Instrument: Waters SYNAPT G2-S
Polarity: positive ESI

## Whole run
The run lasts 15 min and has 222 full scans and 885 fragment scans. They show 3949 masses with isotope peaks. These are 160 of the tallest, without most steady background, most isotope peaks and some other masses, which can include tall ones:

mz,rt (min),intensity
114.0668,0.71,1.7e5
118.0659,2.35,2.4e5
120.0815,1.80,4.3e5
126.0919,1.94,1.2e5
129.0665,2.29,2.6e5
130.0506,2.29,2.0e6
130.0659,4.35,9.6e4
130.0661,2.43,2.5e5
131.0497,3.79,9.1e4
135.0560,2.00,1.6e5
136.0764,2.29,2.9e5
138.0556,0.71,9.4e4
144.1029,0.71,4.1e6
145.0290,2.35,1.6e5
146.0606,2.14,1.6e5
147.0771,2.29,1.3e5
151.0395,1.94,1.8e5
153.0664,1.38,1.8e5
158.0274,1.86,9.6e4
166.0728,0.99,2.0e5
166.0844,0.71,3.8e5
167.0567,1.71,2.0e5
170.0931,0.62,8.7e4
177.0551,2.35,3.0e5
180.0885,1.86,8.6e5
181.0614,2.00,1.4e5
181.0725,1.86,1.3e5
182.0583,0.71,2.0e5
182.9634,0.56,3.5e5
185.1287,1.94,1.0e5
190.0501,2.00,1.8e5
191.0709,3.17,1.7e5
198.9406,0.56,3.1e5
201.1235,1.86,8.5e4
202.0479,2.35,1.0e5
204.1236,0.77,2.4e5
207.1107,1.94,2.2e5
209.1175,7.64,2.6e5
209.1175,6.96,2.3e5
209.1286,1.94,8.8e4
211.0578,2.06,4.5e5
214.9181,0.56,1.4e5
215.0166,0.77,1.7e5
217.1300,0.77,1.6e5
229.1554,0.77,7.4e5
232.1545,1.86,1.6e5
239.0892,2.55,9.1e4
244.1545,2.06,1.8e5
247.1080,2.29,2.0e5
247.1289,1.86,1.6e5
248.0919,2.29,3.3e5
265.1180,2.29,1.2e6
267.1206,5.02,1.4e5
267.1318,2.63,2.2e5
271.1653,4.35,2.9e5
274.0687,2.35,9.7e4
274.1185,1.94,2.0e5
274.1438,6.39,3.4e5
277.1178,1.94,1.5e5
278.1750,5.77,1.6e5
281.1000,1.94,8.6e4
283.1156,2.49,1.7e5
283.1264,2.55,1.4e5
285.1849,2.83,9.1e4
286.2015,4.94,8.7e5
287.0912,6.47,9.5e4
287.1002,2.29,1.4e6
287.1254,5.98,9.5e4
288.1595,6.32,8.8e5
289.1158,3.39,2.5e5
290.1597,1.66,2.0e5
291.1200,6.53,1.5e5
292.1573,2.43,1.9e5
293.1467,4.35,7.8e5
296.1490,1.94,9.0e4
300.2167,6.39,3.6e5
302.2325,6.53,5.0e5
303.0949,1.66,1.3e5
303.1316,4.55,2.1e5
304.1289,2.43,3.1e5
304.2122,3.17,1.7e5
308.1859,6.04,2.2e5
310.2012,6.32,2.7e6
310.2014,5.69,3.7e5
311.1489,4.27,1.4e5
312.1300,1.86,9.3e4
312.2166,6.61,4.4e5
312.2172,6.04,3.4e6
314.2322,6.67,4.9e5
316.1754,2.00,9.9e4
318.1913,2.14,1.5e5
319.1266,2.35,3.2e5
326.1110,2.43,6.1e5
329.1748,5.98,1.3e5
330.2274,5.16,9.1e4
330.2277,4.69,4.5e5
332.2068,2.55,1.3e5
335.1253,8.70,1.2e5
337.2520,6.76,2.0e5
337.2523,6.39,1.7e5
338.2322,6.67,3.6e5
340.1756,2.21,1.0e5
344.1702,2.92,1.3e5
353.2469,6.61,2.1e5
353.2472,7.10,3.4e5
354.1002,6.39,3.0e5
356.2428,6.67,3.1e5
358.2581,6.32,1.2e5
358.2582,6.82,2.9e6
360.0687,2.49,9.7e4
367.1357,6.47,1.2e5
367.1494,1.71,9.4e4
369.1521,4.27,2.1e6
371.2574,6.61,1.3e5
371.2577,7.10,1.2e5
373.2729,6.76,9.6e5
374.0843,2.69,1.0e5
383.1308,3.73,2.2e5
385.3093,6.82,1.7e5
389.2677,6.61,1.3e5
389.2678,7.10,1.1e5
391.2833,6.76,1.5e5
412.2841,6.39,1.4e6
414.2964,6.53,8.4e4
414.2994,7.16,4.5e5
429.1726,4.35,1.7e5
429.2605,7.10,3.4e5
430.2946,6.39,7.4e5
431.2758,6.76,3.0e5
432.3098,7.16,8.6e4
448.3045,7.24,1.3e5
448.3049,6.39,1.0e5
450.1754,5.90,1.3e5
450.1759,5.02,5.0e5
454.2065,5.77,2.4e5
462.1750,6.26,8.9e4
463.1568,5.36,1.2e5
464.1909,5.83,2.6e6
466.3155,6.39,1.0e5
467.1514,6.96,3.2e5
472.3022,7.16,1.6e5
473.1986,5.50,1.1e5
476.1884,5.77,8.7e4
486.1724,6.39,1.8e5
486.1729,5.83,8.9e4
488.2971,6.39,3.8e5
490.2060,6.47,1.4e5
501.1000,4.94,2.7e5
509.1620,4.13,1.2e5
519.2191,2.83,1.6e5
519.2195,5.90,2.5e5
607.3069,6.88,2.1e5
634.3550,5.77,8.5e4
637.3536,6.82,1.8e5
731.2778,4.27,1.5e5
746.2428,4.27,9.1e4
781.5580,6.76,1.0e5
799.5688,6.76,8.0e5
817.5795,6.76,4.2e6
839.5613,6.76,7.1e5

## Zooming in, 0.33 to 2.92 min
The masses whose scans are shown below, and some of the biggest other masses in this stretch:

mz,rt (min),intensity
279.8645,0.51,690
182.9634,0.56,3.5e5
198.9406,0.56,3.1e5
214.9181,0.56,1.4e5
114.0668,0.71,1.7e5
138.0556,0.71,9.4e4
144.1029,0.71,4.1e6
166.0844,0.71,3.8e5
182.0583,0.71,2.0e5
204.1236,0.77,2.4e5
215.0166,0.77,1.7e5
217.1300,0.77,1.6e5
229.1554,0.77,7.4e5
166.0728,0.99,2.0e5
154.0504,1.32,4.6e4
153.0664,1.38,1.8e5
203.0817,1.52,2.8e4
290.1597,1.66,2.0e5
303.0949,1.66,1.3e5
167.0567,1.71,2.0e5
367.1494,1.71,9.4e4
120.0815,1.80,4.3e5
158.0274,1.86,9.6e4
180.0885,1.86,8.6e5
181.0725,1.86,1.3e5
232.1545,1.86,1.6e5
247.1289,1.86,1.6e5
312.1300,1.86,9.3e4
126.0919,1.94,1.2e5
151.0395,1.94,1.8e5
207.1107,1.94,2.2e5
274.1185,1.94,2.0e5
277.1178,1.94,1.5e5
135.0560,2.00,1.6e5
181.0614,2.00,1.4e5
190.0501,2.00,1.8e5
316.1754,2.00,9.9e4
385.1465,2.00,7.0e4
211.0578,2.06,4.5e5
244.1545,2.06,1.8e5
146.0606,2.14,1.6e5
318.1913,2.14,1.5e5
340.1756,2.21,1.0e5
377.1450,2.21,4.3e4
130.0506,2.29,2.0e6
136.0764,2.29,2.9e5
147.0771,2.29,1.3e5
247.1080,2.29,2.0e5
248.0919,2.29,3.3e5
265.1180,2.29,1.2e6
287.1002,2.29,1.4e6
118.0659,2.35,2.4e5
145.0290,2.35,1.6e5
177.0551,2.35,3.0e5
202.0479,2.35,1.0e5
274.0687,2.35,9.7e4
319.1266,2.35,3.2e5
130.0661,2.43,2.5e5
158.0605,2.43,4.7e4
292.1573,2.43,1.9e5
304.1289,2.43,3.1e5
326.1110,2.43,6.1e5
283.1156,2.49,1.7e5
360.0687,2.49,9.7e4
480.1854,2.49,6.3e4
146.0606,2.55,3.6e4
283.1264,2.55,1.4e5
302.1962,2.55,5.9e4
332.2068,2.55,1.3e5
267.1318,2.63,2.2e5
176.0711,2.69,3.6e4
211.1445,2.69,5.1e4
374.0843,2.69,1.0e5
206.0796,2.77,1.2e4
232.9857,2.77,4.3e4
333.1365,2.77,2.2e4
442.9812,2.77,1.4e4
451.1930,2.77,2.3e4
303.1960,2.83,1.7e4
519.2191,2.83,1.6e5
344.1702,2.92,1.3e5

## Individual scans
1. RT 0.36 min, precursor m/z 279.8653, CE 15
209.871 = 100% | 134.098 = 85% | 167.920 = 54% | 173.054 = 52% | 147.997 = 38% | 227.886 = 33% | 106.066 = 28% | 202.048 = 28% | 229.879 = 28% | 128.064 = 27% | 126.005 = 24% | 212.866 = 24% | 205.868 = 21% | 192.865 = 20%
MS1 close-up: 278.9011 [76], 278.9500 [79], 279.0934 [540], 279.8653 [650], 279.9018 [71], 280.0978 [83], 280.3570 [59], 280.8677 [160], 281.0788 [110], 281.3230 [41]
No confident match or formula.

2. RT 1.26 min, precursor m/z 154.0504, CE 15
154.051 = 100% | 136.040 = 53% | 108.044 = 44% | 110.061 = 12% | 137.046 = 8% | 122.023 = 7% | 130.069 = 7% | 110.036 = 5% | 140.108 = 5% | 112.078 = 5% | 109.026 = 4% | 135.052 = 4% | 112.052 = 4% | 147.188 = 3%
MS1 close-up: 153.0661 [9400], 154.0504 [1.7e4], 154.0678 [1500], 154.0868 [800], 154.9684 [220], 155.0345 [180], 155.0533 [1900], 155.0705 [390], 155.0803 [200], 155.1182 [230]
Likely formula C7H7NO3 ([M+H]+, ion C7H8NO3+).
Candidates for C7H7NO3 [M+H]+, with the chance of each:
5-Aminosalicylic acid, Nc1ccc(O)c(C(=O)O)c1 (0.14)
2-Amino-5-hydroxybenzoic acid, Nc1ccc(O)cc1C(=O)O (0.03)
other (0.83)

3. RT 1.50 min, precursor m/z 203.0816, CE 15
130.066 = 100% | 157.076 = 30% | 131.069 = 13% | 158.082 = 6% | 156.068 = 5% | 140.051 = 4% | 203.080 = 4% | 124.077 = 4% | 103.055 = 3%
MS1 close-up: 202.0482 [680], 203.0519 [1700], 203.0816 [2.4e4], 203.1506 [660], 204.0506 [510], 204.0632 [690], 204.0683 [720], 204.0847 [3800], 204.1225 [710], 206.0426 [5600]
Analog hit: Indole-3-acetyl-L-alanine | CC(NC(=O)Cc1c[nH]c2ccccc12)C(=O)O | [M+H]+ | delta -44.0262 | -C2H4O. Ion C11H11N2O2+, neutral C11H10N2O2. The scaffold is a hypothesis.

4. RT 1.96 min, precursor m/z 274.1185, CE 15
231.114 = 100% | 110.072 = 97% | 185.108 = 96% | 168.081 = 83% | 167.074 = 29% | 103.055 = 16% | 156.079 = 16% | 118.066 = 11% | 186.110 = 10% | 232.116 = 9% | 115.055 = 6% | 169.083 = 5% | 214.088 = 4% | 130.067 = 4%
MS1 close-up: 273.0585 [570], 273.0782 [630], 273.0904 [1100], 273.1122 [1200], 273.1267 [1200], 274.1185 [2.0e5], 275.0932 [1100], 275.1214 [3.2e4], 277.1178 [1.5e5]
Assigned ions: 231.114 C13H15N2O2+, 185.108 C12H13N2+, 110.072 C5H8N3+. Likely formula C14H15N3O3 ([M+H]+, ion C14H16N3O3+). Class: Carboxylic acids and derivatives.
Candidates for C14H15N3O3 [M+H]+, with the chance of each:
O=C(Cc1ccccc1)NC(Cc1cnc[nH]1)C(=O)O (0.15)
other (0.85)

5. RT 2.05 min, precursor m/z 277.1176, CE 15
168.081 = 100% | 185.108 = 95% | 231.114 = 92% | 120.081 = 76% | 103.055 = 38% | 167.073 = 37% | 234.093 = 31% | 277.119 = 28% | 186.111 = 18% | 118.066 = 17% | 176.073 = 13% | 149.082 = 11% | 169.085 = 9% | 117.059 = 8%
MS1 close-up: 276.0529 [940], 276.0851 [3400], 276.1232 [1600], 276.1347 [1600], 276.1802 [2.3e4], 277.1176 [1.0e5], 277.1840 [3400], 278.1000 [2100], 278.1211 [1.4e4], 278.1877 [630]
Fragments: 231.114 C13H15N2O2+, 185.108 C12H13N2+, 168.081 C12H10N+, 120.081 C8H10N+, 118.066 C8H8N+, 103.055 C8H7+. Likely formula C14H16N2O4 ([M+H]+, ion C14H17N2O4+). Class: Carboxylic acids and derivatives.
Candidates for C14H16N2O4 [M+H]+, with the chance of each:
N#CCCC(NC(Cc1ccccc1)C(=O)O)C(=O)O (in silico) (0.16)
other (0.84)

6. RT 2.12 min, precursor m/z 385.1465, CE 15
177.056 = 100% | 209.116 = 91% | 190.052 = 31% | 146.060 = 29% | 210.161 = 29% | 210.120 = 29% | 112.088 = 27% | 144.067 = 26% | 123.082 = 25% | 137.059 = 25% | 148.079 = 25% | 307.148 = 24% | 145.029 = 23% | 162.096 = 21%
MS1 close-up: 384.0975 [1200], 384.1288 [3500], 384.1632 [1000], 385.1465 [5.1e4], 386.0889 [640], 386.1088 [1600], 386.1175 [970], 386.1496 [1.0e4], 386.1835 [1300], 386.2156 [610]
Ion formula C16H26NaO9+; adduct and structure open. A better scan would help confirm this. Some main peaks are unassigned, so the spectrum may be mixed.

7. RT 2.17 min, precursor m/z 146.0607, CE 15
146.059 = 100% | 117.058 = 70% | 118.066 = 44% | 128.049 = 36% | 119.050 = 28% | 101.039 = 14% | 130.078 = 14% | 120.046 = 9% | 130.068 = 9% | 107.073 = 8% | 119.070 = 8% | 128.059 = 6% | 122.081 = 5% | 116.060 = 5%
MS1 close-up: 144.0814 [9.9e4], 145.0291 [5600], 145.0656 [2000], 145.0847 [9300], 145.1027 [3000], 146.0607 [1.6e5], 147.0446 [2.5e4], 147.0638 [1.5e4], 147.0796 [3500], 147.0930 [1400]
Ion formula C9H8NO+; adduct and structure open.

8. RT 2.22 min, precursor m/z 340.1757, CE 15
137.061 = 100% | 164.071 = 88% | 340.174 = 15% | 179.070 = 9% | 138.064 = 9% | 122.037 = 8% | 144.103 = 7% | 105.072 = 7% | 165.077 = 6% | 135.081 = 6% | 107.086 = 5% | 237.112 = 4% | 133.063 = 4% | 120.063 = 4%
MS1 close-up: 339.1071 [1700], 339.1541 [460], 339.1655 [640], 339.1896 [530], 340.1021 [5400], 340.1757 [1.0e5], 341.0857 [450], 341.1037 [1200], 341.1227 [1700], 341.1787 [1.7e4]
Likely formula C17H25NO6 ([M+H]+, ion C17H26NO6+).
Candidates for C17H25NO6 [M+H]+, with the chance of each:
COc1cc(CCC(=O)OC(CC(=O)[O-])C[N+](C)(C)C)ccc1O (in silico) (0.15)
other (0.85)

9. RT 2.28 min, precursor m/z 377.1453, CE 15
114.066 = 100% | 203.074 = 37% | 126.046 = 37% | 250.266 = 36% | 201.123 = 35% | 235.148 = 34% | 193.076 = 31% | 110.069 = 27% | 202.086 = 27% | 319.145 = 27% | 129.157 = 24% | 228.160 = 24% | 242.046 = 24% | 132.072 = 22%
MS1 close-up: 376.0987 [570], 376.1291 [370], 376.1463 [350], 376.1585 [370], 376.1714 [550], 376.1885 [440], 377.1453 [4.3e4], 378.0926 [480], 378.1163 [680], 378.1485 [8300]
[M+H]+ of C17H20N4O6; best candidate, uncertain: Riboflavin, Cc1cc2nc3c(=O)[nH]c(=O)nc-3n(CC(O)C(O)C(O)CO)c2cc1C. Class: Pteridines and derivatives. A better scan would help confirm this.
Candidates for C17H20N4O6 [M+H]+, with the chance of each:
Riboflavin, Cc1cc2nc3c(=O)[nH]c(=O)nc-3n(CC(O)C(O)C(O)CO)c2cc1C (0.58)
Cc1cc2nc(-c3nnco3)c(=O)n(CC(O)C(O)C(O)CO)c2cc1C (0.11)
Cc1cc2nc3[nH]c(=O)n(CC(O)C(O)C(O)CO)c(=O)c3nc2cc1C (0.07)
other (0.24)

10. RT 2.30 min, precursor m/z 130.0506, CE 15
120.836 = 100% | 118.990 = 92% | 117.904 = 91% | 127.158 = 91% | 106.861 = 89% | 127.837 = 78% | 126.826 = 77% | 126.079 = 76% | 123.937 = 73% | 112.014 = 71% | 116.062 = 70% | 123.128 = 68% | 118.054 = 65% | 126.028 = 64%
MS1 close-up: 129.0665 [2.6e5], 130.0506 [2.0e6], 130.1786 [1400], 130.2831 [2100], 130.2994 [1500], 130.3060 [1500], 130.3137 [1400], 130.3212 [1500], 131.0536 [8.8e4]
Ion formula probably C5H8NO3+. May be an in-source fragment. Some main peaks are unassigned, so the spectrum may be mixed.

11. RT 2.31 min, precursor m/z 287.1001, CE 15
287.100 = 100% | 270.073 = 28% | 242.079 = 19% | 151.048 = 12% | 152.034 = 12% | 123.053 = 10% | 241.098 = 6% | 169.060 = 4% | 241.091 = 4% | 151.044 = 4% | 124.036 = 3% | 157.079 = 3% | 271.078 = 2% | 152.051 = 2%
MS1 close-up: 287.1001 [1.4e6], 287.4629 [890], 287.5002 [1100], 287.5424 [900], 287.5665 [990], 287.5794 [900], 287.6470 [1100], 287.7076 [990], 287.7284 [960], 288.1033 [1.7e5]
Ion formula C13H16N2NaO4+; adduct and structure open. Class: Carboxylic acids and derivatives.
Candidates for C13H16N2O4 [M+Na]+, with the chance of each:
Phenylacetylglutamine, NC(=O)CCC(NC(=O)Cc1ccccc1)C(=O)O (0.20)
other (0.80)

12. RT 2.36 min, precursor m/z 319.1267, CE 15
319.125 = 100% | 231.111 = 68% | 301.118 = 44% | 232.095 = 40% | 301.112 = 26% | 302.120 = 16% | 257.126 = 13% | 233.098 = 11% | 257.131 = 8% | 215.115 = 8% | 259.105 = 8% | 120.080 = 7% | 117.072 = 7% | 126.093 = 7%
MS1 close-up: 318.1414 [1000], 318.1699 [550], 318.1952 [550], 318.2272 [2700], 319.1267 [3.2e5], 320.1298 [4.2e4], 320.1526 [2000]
Likely formula C14H20N2O5 ([M+Na]+, ion C14H20N2NaO5+). A better scan would help confirm this.
Candidates for C14H20N2O5 [M+Na]+, with the chance of each:
CC(=O)NC(CCCCn1c(C=O)ccc1CO)C(=O)O (in silico) (0.16)
CC=CC1CC(C(=O)O)N2C(=O)CC(O)C(NC(C)=O)C12 (0.05)
other (0.79)

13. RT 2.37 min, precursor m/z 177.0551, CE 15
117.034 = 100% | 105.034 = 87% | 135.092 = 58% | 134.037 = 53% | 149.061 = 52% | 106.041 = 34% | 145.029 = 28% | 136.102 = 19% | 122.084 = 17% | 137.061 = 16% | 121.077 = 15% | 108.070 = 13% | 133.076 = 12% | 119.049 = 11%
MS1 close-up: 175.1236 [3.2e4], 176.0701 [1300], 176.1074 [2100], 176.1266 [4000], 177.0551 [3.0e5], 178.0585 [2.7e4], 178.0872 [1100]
Ion formula probably C10H9O3+.

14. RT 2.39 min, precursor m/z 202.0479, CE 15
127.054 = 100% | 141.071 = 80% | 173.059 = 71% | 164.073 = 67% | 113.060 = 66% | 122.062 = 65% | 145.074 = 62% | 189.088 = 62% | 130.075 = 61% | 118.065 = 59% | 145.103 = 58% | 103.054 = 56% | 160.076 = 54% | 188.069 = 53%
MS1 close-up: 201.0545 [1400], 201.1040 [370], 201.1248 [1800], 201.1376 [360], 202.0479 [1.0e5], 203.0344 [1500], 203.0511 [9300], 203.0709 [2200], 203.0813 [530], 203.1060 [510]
Ion formula probably C9H9NNaO3+. Another ion of the same compound would help confirm this. Some main peaks are unassigned, so the spectrum may be mixed.

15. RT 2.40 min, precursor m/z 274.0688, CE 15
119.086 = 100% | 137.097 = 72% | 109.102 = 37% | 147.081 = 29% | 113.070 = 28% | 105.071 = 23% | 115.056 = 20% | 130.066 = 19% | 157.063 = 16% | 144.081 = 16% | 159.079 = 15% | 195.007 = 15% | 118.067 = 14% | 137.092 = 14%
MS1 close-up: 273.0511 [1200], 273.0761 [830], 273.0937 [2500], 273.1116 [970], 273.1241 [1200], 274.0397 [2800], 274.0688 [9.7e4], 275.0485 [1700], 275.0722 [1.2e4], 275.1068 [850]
Candidate ion formulas, none certain: C12H13NNaO5+ 0.11. By mass alone: 130.066 C9H8N+, 119.086 C9H11+.

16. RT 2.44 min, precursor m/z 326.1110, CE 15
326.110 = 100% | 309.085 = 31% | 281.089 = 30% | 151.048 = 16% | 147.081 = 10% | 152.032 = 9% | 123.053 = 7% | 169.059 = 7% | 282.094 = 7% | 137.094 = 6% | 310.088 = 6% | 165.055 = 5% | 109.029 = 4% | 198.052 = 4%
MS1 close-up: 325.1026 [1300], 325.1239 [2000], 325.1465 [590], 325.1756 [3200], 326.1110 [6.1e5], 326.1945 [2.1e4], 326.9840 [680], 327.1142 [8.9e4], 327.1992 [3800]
[M+Na]+ of C15H17N3O4; best candidate, uncertain: indol-3-ylacetylglutamine, NC(=O)CCC(NC(=O)Cc1c[nH]c2ccccc12)C(=O)O. Class: Carboxylic acids and derivatives.
Candidates for C15H17N3O4 [M+Na]+, with the chance of each:
indol-3-ylacetylglutamine, NC(=O)CCC(NC(=O)Cc1c[nH]c2ccccc12)C(=O)O (0.70)
NC(=O)CCC(NC(=O)Cc1cc2ccccc2[nH]1)C(=O)O (0.04)
other (0.26)

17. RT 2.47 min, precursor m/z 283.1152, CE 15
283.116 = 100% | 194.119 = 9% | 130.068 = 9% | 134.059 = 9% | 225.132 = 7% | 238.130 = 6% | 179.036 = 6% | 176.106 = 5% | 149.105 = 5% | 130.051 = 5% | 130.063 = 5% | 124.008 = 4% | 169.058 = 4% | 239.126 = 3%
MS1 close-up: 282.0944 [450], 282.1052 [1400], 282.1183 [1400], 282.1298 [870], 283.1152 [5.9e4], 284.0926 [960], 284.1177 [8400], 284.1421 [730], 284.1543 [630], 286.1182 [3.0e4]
Losses from the precursor: CO2 to 239.126.

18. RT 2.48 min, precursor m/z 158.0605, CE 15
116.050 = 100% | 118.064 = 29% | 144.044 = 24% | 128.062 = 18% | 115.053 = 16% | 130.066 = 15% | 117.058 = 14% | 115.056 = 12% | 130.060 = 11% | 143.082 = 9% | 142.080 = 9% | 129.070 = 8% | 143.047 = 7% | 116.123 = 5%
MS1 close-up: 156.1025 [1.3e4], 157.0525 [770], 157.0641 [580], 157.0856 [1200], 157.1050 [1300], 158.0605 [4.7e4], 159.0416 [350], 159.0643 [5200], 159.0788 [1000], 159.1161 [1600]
Ion formula probably C10H8NO+.
Candidates for C10H7NO [M+H]+, with the chance of each:
6-oxa-2-azatricyclo[7.3.0.03,7]dodeca-1,3,7,9,11-pentaene, C1=Cc2nc3c(cc2=C1)OCC=3 (0.35)
spiro[cyclopropane-2,1'-isoindole]-1-one, O=C1CC12N=Cc1ccccc12 (0.10)
C1=C2CC2=NOc2ccccc21 (0.05)
spiro[cyclopropane-2,3'-indole]-1-one, O=C1CC12C=Nc1ccccc12 (0.03)
other (0.47)

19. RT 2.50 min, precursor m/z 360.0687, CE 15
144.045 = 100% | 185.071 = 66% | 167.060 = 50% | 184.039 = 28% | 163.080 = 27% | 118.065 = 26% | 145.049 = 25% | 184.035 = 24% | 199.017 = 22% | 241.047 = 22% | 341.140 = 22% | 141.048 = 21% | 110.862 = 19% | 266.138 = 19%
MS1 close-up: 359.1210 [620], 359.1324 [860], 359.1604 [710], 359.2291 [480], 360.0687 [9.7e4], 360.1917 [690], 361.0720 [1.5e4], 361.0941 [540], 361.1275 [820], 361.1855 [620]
Candidate ion formulas, none certain: C13H18N3O5S2+ 0.15. Losses from the precursor: C6H8O6 to 184.035. By mass alone: 118.065 C8H8N+.

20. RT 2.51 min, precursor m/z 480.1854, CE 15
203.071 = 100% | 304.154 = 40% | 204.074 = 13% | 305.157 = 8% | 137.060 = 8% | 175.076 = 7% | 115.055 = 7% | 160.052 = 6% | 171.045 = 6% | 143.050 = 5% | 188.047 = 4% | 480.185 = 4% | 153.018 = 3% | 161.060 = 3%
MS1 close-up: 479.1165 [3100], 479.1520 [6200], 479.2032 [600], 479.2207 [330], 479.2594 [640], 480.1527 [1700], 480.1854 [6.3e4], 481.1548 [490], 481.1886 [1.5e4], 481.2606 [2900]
Losses from the precursor: C6H8O6 to 304.154. By mass alone: 115.055 C9H7+.

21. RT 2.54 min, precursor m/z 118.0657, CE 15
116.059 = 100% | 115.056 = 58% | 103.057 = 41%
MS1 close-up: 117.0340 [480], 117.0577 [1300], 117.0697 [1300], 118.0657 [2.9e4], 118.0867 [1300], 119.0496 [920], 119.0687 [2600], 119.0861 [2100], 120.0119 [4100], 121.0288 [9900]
Ion formula probably C8H8N+. A better scan would help confirm this. Some main peaks are unassigned, so the spectrum may be mixed.

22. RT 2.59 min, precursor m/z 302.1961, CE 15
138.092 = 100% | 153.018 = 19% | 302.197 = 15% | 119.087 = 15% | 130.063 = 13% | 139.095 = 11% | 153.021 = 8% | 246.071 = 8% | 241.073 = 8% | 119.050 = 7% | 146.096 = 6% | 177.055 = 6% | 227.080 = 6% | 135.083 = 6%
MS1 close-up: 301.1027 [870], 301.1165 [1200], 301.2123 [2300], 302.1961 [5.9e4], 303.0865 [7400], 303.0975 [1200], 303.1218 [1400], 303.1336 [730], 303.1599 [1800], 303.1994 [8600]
Ion formula probably C15H28NO5+.

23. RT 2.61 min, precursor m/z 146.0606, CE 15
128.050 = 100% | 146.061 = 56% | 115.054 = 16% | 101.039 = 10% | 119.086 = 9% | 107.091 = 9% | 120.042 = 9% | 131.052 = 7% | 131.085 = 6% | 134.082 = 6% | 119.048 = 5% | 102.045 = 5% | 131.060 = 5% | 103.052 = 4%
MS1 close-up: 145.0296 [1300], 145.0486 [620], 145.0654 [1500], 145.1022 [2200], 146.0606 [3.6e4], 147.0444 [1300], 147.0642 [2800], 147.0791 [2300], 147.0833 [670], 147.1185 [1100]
Ion formula C9H8NO+; adduct and structure open.

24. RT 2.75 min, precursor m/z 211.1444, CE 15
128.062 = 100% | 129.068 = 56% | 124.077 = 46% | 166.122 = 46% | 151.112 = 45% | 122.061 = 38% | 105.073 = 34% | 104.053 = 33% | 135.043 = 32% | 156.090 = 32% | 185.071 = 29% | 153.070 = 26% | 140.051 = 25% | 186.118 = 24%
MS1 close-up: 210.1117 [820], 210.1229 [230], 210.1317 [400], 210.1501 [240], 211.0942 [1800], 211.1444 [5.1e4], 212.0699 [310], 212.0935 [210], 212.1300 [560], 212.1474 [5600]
Ion formula C11H19N2O2+; adduct and structure open. A better scan would help confirm this. Some main peaks are unassigned, so the spectrum may be mixed.

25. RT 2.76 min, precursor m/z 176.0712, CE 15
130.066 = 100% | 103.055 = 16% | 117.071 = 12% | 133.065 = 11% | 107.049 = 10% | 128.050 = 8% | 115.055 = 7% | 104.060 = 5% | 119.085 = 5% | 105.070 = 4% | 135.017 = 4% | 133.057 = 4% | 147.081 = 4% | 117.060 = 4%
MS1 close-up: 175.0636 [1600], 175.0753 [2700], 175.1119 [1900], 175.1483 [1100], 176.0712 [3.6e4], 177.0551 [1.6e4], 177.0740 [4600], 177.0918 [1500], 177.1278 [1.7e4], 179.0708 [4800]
Likely formula C10H9NO2 ([M+H]+, ion C10H10NO2+).
Candidates for C10H9NO2 [M+H]+, with the chance of each:
Indole-3-acetic acid, O=C(O)Cc1c[nH]c2ccccc12 (0.07)
1H-isoquinoline-8a-carboxylic acid, O=C(O)C12C=CC=CC1=CC=NC2 (0.03)
other (0.90)

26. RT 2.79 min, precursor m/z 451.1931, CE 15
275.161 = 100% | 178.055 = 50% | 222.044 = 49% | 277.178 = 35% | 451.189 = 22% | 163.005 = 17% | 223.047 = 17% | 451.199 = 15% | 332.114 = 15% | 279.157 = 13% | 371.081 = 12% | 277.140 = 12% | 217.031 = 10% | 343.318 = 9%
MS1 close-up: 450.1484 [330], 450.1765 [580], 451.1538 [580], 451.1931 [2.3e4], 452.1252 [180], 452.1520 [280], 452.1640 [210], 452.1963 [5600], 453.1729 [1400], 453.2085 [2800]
Ion formula probably C21H32NaO9+.

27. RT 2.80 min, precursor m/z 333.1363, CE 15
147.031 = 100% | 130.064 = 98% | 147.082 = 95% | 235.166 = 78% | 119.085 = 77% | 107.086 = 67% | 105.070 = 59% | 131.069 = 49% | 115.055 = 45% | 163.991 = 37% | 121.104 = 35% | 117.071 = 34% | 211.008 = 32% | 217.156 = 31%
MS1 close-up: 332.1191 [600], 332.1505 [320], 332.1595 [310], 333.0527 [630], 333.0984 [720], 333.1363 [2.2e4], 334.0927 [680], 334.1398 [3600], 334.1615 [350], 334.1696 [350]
By mass alone: 117.071 C9H9+, 115.055 C9H7+, 107.086 C8H11+, 105.070 C8H9+.

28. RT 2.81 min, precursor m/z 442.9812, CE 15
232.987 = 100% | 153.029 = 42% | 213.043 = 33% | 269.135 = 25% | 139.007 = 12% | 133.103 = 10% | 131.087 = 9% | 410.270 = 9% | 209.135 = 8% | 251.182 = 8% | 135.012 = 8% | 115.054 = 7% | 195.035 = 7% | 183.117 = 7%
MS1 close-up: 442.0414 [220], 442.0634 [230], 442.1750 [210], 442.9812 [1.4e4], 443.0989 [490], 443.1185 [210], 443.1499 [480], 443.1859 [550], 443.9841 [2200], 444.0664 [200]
Reads as inorganic or metal-containing ion. A better scan would help confirm this.

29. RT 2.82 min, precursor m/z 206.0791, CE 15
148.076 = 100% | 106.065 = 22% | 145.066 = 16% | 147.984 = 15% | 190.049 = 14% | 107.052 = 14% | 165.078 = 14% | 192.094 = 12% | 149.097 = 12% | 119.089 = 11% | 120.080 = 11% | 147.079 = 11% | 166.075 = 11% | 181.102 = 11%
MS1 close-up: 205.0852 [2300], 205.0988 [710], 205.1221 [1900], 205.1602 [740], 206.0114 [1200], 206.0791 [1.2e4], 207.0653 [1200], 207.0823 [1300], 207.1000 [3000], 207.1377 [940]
Losses from the precursor: C3H2O3 to 120.080. By mass alone: 106.065 C7H8N+.

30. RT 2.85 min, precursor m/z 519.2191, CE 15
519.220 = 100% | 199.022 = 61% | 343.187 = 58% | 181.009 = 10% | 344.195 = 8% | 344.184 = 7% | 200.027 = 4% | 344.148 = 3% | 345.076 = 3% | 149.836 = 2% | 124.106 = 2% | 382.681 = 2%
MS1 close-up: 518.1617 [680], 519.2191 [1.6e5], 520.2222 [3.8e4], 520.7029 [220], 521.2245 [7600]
Likely formula C25H36O10 ([M+Na]+, ion C25H36NaO10+).

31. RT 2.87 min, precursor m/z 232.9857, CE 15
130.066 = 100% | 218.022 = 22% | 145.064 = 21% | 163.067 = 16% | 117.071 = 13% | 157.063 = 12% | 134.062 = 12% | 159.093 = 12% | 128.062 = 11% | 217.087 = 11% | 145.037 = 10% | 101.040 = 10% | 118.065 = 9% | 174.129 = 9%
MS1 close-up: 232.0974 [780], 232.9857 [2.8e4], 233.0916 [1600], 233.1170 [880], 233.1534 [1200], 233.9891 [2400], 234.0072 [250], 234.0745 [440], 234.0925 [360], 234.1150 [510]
Unknown.

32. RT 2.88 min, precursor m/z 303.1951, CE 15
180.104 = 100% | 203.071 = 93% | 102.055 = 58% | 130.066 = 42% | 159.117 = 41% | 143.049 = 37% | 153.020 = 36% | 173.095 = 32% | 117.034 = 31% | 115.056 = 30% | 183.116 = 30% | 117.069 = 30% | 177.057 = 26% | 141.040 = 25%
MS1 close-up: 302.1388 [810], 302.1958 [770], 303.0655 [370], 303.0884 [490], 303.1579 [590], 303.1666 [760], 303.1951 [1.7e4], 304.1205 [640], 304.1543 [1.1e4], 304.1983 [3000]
By mass alone: 159.117 C12H15+, 102.055 C4H8NO2+.

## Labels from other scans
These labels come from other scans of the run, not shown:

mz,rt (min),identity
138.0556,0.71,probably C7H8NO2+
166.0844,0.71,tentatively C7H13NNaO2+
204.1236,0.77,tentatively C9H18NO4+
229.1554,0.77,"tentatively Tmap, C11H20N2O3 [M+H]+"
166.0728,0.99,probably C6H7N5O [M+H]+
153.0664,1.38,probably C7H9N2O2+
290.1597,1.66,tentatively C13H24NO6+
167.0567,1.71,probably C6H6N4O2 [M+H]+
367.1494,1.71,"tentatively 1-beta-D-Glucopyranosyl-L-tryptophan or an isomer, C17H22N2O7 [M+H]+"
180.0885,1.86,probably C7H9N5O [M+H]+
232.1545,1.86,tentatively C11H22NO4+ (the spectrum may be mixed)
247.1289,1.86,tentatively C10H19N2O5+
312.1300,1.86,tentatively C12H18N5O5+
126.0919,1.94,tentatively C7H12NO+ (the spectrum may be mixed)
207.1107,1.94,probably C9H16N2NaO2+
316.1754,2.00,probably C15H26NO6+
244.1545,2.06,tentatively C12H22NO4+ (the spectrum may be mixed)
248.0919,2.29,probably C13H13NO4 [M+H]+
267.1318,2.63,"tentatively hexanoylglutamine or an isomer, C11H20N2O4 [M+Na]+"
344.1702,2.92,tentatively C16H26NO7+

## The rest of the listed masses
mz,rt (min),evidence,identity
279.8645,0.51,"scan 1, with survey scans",probably an isotope peak of 278.8608
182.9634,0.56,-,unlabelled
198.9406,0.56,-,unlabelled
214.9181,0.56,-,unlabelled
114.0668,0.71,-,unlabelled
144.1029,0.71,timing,probably [M+H]+ of the molecule that gives 166.0844 (tentatively C7H13NO2)
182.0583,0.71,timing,probably [M+K]+ of the molecule that gives 166.0844 (tentatively C7H13NO2)
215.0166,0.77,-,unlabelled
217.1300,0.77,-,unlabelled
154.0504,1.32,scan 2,probably C7H7NO3 [M+H]+
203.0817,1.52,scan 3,probably C11H10N2O2 [M+H]+
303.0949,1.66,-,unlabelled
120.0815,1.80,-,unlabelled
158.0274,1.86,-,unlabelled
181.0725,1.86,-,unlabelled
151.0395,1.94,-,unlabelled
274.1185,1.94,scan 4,probably C14H15N3O3 [M+H]+
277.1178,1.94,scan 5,probably C14H16N2O4 [M+H]+
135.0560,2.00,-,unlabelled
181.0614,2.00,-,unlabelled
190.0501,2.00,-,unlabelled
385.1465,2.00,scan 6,probably C16H26NaO9+ (the spectrum may be mixed)
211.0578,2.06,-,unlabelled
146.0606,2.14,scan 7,C9H8NO+
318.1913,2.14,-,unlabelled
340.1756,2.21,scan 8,probably C17H25NO6 [M+H]+
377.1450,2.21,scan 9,"tentatively Riboflavin, C17H20N4O6 [M+H]+"
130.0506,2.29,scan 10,tentatively C5H8NO3+ (the spectrum may be mixed)
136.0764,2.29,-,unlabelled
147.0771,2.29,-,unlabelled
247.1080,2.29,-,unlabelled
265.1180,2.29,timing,probably [M+NH4]+ of the molecule that gives 248.0919 (C13H13NO4)
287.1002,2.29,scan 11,C13H16N2NaO4+
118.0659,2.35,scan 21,tentatively C8H8N+ (the spectrum may be mixed)
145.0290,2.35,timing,probably an in-source fragment of the molecule that gives 177.0551 (tentatively C10H9O3+)
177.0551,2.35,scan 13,tentatively C10H9O3+
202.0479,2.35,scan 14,tentatively C9H9NNaO3+ (the spectrum may be mixed)
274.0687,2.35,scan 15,unlabelled
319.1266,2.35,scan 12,probably C14H20N2O5 [M+Na]+
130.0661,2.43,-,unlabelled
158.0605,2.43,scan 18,tentatively C10H8NO+
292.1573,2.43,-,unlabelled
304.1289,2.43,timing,probably [M+H]+ of the molecule that gives 326.1110 (tentatively indol-3-ylacetylglutamine)
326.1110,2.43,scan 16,"tentatively indol-3-ylacetylglutamine, C15H17N3O4 [M+Na]+"
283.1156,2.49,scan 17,unlabelled
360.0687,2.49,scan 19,unlabelled
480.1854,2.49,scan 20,unlabelled
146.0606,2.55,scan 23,C9H8NO+
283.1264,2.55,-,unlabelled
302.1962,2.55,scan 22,tentatively C15H28NO5+
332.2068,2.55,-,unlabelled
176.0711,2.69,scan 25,probably C10H9NO2 [M+H]+
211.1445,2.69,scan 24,probably C11H19N2O2+ (the spectrum may be mixed)
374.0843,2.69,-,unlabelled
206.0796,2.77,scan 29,unlabelled
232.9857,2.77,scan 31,unlabelled
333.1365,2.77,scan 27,unlabelled
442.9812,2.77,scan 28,probably an inorganic or metal-containing ion
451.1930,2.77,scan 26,tentatively C21H32NaO9+
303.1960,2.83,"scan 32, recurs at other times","unlabelled (perhaps background, or a peak's tail)"
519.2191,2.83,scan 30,probably C25H36O10 [M+Na]+

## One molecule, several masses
- At 0.71 min, 3 masses probably come from one molecule, C7H13NO2: 166.0844 [M+Na]+, 144.1029 [M+H]+ and 182.0583 [M+K]+.
- At 2.29 min, 2 masses probably come from one molecule, C13H13NO4: 248.0919 [M+H]+ and 265.1180 [M+NH4]+.
- At 2.43 min, 2 masses probably come from one molecule, tentatively indol-3-ylacetylglutamine (C15H17N3O4): 326.1110 [M+Na]+ and 304.1289 [M+H]+.